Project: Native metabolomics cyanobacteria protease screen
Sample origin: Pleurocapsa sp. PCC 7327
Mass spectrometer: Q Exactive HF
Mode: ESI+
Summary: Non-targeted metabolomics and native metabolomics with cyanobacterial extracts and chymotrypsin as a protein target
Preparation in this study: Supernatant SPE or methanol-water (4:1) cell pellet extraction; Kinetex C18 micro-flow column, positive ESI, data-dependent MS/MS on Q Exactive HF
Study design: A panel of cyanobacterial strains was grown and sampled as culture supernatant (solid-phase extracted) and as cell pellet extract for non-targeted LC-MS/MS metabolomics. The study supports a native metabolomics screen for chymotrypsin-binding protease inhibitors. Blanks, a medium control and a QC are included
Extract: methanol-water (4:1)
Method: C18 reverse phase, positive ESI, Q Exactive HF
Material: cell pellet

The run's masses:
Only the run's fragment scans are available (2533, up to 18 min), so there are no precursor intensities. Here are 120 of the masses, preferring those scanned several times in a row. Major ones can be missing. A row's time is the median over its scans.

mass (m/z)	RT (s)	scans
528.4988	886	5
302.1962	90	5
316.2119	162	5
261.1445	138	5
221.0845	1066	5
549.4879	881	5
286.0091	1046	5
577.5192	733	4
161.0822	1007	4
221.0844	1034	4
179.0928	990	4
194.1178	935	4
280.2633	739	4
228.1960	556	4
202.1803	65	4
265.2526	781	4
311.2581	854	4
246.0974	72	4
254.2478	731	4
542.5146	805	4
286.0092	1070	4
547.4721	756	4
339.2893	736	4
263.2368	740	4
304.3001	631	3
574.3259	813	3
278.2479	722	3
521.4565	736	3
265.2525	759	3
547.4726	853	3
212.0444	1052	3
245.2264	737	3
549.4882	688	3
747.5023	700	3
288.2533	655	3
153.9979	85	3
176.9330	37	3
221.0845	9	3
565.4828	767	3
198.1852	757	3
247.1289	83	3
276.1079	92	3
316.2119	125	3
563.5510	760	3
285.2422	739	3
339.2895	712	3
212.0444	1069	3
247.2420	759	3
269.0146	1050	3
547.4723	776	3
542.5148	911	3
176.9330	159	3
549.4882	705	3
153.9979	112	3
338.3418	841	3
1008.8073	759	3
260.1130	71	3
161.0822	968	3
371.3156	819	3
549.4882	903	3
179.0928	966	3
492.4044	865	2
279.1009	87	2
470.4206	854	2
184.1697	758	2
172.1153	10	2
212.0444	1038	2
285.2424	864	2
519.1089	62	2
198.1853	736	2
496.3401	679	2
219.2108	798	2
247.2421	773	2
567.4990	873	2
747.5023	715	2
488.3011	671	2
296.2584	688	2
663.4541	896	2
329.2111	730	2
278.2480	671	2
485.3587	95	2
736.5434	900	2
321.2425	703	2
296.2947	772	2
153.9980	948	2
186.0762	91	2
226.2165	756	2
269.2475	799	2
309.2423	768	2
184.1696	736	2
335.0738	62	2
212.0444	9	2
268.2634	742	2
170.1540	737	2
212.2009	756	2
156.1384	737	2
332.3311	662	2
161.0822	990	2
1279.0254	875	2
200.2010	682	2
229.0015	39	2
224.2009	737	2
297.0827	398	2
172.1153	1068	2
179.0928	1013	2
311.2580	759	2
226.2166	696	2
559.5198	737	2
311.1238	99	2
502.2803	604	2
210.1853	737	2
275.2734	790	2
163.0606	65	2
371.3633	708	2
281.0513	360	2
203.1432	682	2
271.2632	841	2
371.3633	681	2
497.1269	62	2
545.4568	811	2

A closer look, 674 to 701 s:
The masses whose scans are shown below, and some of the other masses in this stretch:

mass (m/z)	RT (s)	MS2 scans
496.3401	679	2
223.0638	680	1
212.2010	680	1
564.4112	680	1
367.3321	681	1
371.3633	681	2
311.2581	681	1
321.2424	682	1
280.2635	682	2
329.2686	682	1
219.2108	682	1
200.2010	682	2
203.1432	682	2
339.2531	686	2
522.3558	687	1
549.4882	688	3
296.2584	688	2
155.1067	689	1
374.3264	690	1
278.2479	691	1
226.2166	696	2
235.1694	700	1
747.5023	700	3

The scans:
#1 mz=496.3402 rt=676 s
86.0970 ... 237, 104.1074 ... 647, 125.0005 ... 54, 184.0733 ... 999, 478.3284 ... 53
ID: Assigned product ions: 184.0733 C5H15NO4P+, 104.1074 C5H14NO+, 86.0970 C5H12N+. Lipid: LPC 16:0 (C24H50NO7P, [M+H]+).

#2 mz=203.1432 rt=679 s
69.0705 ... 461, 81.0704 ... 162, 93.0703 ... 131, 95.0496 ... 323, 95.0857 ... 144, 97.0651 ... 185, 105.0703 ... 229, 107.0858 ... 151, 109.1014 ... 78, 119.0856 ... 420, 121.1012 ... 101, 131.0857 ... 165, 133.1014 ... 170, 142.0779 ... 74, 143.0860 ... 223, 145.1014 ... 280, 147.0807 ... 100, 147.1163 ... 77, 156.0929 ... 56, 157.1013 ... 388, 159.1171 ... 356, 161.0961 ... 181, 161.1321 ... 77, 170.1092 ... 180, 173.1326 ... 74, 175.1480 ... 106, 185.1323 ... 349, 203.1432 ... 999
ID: Fragment formulas: 157.1013 C12H13+, 119.0856 C9H11+, 69.0705 C5H9+. Composition C14H19O+; not identified further.

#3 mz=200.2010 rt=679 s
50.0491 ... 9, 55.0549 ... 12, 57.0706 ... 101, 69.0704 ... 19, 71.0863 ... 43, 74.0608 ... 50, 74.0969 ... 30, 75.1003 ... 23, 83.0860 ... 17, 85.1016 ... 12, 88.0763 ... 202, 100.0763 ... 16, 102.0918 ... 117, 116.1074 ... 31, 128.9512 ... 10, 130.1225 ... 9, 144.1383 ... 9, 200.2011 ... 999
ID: Assigned ions: 116.1074 C6H14NO+, 102.0918 C5H12NO+, 88.0763 C4H10NO+, 74.0608 C3H8NO+, 71.0863 C5H11+, 57.0706 C4H9+. [M+H]+ of C12H25NO; probably Dodecanamide, CCCCCCCCCCCC(N)=O or a near isomer. Class: Fatty Acyls.

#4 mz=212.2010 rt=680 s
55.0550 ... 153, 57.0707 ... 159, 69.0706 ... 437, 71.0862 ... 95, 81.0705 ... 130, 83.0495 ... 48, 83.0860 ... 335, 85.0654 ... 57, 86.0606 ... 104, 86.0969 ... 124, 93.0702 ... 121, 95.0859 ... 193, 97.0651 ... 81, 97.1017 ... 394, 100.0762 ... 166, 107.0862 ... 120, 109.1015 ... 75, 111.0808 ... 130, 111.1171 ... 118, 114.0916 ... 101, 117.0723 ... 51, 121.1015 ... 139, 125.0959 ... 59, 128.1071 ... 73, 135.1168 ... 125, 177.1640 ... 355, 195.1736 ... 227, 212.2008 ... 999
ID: Assigned product ions: 177.1640 C13H21+, 100.0762 C5H10NO+, 97.1017 C7H13+, 95.0859 C7H11+, 83.0860 C6H11+, 69.0706 C5H9+. Composition C13H26NO+; not identified further.

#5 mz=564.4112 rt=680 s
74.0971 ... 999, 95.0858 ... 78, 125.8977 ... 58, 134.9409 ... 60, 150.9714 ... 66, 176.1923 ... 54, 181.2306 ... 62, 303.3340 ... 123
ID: Low-mass fragments fit 95.0858 C7H11+, 74.0971 C4H12N+. Candidate ion formulas, none certain: C29H58NO9+ 0.44. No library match.

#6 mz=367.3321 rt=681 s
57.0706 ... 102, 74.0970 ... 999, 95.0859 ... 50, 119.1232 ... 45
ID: Assigned product ions: 74.0970 C4H12N+, 57.0706 C4H9+. Composition C22H43N2O2+; not identified further.

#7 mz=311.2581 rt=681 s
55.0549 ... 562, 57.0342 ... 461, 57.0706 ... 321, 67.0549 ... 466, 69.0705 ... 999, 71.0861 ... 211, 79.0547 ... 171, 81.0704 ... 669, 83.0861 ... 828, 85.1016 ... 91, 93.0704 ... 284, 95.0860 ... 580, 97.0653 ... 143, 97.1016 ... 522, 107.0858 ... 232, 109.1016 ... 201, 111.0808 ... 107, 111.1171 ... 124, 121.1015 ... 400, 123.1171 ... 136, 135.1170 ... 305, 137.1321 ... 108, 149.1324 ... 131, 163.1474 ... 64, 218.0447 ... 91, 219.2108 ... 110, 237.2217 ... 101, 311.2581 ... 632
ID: Fragment formulas: 97.1016 C7H13+, 95.0860 C7H11+, 83.0861 C6H11+, 81.0704 C6H9+, 69.0705 C5H9+, 55.0549 C4H7+. Composition C19H35O3+; not identified further. Class: Glycerolipids.

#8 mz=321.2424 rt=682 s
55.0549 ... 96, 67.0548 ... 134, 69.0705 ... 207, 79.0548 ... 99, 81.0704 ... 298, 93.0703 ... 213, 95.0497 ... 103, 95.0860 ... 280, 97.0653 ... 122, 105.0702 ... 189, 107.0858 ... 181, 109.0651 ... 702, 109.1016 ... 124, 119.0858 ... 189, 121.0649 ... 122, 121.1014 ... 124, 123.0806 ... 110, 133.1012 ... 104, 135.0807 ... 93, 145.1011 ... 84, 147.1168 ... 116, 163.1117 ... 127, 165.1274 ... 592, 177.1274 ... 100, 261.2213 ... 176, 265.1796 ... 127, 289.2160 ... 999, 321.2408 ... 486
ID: Mass differences fit CH4O to 289.2160, C4H8 to 265.1796, C2H4O2 to 261.2213. Fragments: 165.1274 C11H17O+, 109.0651 C7H9O+. Ion C20H33O3+, likely [M+H]+ of C20H32O3; structure open.

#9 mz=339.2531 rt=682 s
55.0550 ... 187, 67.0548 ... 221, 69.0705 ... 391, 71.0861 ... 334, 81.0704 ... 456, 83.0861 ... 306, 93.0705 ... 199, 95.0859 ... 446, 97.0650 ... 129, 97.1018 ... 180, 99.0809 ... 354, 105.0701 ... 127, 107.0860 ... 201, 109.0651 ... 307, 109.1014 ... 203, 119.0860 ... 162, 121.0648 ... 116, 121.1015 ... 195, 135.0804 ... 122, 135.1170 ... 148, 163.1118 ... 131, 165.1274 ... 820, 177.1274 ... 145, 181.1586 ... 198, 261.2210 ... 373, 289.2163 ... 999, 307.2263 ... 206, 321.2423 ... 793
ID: Peaks explained: 289.2163 C19H29O2+, 165.1274 C11H17O+, 81.0704 C6H9+. Ion C20H35O4+, likely [M+H]+ of C20H34O4; structure open.

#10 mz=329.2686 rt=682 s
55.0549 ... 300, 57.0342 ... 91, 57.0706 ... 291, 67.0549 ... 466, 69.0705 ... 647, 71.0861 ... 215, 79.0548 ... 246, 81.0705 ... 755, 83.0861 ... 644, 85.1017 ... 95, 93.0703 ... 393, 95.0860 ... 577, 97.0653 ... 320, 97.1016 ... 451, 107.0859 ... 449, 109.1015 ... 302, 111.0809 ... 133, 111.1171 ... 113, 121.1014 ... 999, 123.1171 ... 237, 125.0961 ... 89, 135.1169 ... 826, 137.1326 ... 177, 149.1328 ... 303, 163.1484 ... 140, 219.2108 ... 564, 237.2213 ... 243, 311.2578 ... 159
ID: Fragment formulas: 135.1169 C10H15+, 121.1014 C9H13+, 95.0860 C7H11+, 83.0861 C6H11+, 81.0705 C6H9+, 69.0705 C5H9+. [M+H]+ of MG 16:1, C19H36O4.

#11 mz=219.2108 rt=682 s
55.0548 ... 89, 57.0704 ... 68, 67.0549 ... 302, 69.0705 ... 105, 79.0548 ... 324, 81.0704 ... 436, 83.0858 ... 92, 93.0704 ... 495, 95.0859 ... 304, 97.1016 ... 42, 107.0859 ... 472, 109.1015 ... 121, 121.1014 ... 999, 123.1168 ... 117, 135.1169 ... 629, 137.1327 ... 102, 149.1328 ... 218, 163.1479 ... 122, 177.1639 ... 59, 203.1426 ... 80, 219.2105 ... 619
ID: Peaks explained: 135.1169 C10H15+, 121.1014 C9H13+. Composition C16H27+; not identified further.

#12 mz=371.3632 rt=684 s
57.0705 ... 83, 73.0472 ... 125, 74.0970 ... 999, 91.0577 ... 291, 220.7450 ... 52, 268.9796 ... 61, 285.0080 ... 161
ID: Assigned ions: 74.0970 C4H12N+, 57.0705 C4H9+. Best ion formula, uncertain: C22H47N2O2+.

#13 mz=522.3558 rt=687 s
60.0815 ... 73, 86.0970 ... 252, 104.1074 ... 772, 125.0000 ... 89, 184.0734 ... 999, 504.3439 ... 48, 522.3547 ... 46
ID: Fragments: 184.0734 C5H15NO4P+, 104.1074 C5H14NO+, 86.0970 C5H12N+. [M+H]+ of LPC 18:1, C26H52NO7P (rule-based lipid annotation). The chain is known only by its carbons and double bonds.

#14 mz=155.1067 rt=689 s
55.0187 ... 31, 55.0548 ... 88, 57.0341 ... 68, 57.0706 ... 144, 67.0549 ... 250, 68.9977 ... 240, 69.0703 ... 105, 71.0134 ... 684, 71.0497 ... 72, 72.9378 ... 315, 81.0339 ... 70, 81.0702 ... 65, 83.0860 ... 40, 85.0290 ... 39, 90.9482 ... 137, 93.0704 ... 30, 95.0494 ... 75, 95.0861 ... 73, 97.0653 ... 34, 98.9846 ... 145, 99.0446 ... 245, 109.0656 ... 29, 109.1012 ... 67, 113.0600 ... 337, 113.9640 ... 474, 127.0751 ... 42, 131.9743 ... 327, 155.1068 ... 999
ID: Assigned ions: 113.0600 C6H9O2+, 99.0446 C5H7O2+, 71.0134 C3H3O2+, 67.0549 C5H7+. Ion C9H15O2+, likely [M+H]+ of C9H14O2; structure open.

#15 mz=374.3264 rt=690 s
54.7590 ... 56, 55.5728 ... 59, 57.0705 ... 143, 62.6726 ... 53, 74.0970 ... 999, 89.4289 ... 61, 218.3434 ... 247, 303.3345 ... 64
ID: Fragments: 74.0970 C4H12N+, 57.0705 C4H9+. Composition C21H44NO4+; not identified further.
Structure candidates for C21H40O4 [M+NH4]+, most likely first: 11% [(Z)-Octadec-9-Enyl] (2r)-2,3-Bis(Oxidanyl)propanoate, CCCCCCCCC=CCCCCCCCCOC(=O)C(O)CO; 89% something else

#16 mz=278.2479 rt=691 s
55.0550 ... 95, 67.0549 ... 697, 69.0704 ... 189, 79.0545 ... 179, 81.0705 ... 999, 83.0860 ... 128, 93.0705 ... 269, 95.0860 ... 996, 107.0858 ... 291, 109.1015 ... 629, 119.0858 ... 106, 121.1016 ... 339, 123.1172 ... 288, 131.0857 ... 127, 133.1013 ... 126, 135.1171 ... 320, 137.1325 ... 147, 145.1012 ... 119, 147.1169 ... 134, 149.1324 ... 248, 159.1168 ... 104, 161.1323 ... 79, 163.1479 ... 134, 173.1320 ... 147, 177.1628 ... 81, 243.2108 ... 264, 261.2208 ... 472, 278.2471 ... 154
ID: Peaks explained: 135.1171 C10H15+, 121.1016 C9H13+, 109.1015 C8H13+, 95.0860 C7H11+, 81.0705 C6H9+, 67.0549 C5H7+. Composition C18H32NO+; not identified further. Class: Fatty Acyls.

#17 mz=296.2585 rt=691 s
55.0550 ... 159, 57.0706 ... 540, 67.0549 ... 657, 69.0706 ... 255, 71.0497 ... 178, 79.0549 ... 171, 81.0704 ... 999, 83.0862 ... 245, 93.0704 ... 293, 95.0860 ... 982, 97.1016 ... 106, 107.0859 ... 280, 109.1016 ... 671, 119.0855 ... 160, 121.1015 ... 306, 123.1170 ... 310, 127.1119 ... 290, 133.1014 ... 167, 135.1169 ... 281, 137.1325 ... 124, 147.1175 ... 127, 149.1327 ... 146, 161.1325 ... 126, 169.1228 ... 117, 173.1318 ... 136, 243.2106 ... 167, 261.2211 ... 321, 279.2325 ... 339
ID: Fragment formulas: 95.0860 C7H11+, 81.0704 C6H9+. Composition C18H34NO2+; not identified further.

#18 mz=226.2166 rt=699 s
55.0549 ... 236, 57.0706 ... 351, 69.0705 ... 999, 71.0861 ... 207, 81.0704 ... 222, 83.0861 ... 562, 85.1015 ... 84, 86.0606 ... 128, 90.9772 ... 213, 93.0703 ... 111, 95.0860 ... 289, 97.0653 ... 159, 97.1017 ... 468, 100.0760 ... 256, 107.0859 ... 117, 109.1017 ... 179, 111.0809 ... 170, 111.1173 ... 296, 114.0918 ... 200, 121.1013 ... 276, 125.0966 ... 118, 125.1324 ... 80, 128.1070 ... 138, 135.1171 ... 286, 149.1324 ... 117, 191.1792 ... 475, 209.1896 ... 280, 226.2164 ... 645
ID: Assigned ions: 191.1792 C14H23+, 97.1017 C7H13+, 83.0861 C6H11+, 69.0705 C5H9+. Composition C14H28NO+; not identified further. Class: Fatty Acyls.

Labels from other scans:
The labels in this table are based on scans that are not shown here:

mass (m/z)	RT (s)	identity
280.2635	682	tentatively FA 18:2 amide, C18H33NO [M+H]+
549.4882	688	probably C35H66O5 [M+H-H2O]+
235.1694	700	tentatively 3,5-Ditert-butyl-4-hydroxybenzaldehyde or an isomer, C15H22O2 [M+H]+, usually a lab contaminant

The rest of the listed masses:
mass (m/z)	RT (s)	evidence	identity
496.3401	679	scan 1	LPC 16:0, C24H50NO7P [M+H]+
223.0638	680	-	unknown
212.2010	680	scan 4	C13H26NO+
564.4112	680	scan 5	unknown
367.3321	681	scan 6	C22H43N2O2+
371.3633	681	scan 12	tentatively C22H47N2O2+
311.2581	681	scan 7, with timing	probably [M+H-H2O]+ of the molecule that gives 329.2686 (MG 16:1)
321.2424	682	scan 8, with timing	probably [M+H-H2O]+ of the molecule that gives 339.2531 (C20H34O4)
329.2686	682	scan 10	MG 16:1, C19H36O4 [M+H]+
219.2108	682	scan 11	C16H27+
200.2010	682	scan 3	likely Dodecanamide or an isomer, C12H25NO [M+H]+, usually a lab contaminant
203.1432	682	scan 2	C14H19O+
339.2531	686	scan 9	probably C20H34O4 [M+H]+
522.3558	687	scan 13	LPC 18:1, C26H52NO7P [M+H]+
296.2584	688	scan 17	C18H34NO2+
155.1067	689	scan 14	probably C9H14O2 [M+H]+
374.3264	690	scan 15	C21H44NO4+
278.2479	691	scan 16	C18H32NO+
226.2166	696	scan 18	C14H28NO+
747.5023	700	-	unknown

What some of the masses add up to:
- At 682 s, 2 masses probably come from one molecule, MG 16:1 (C19H36O4): 329.2686 [M+H]+ and 311.2581 [M+H-H2O]+.
- At 686 s, 2 masses probably come from one molecule, C20H34O4: 339.2531 [M+H]+ and 321.2424 [M+H-H2O]+.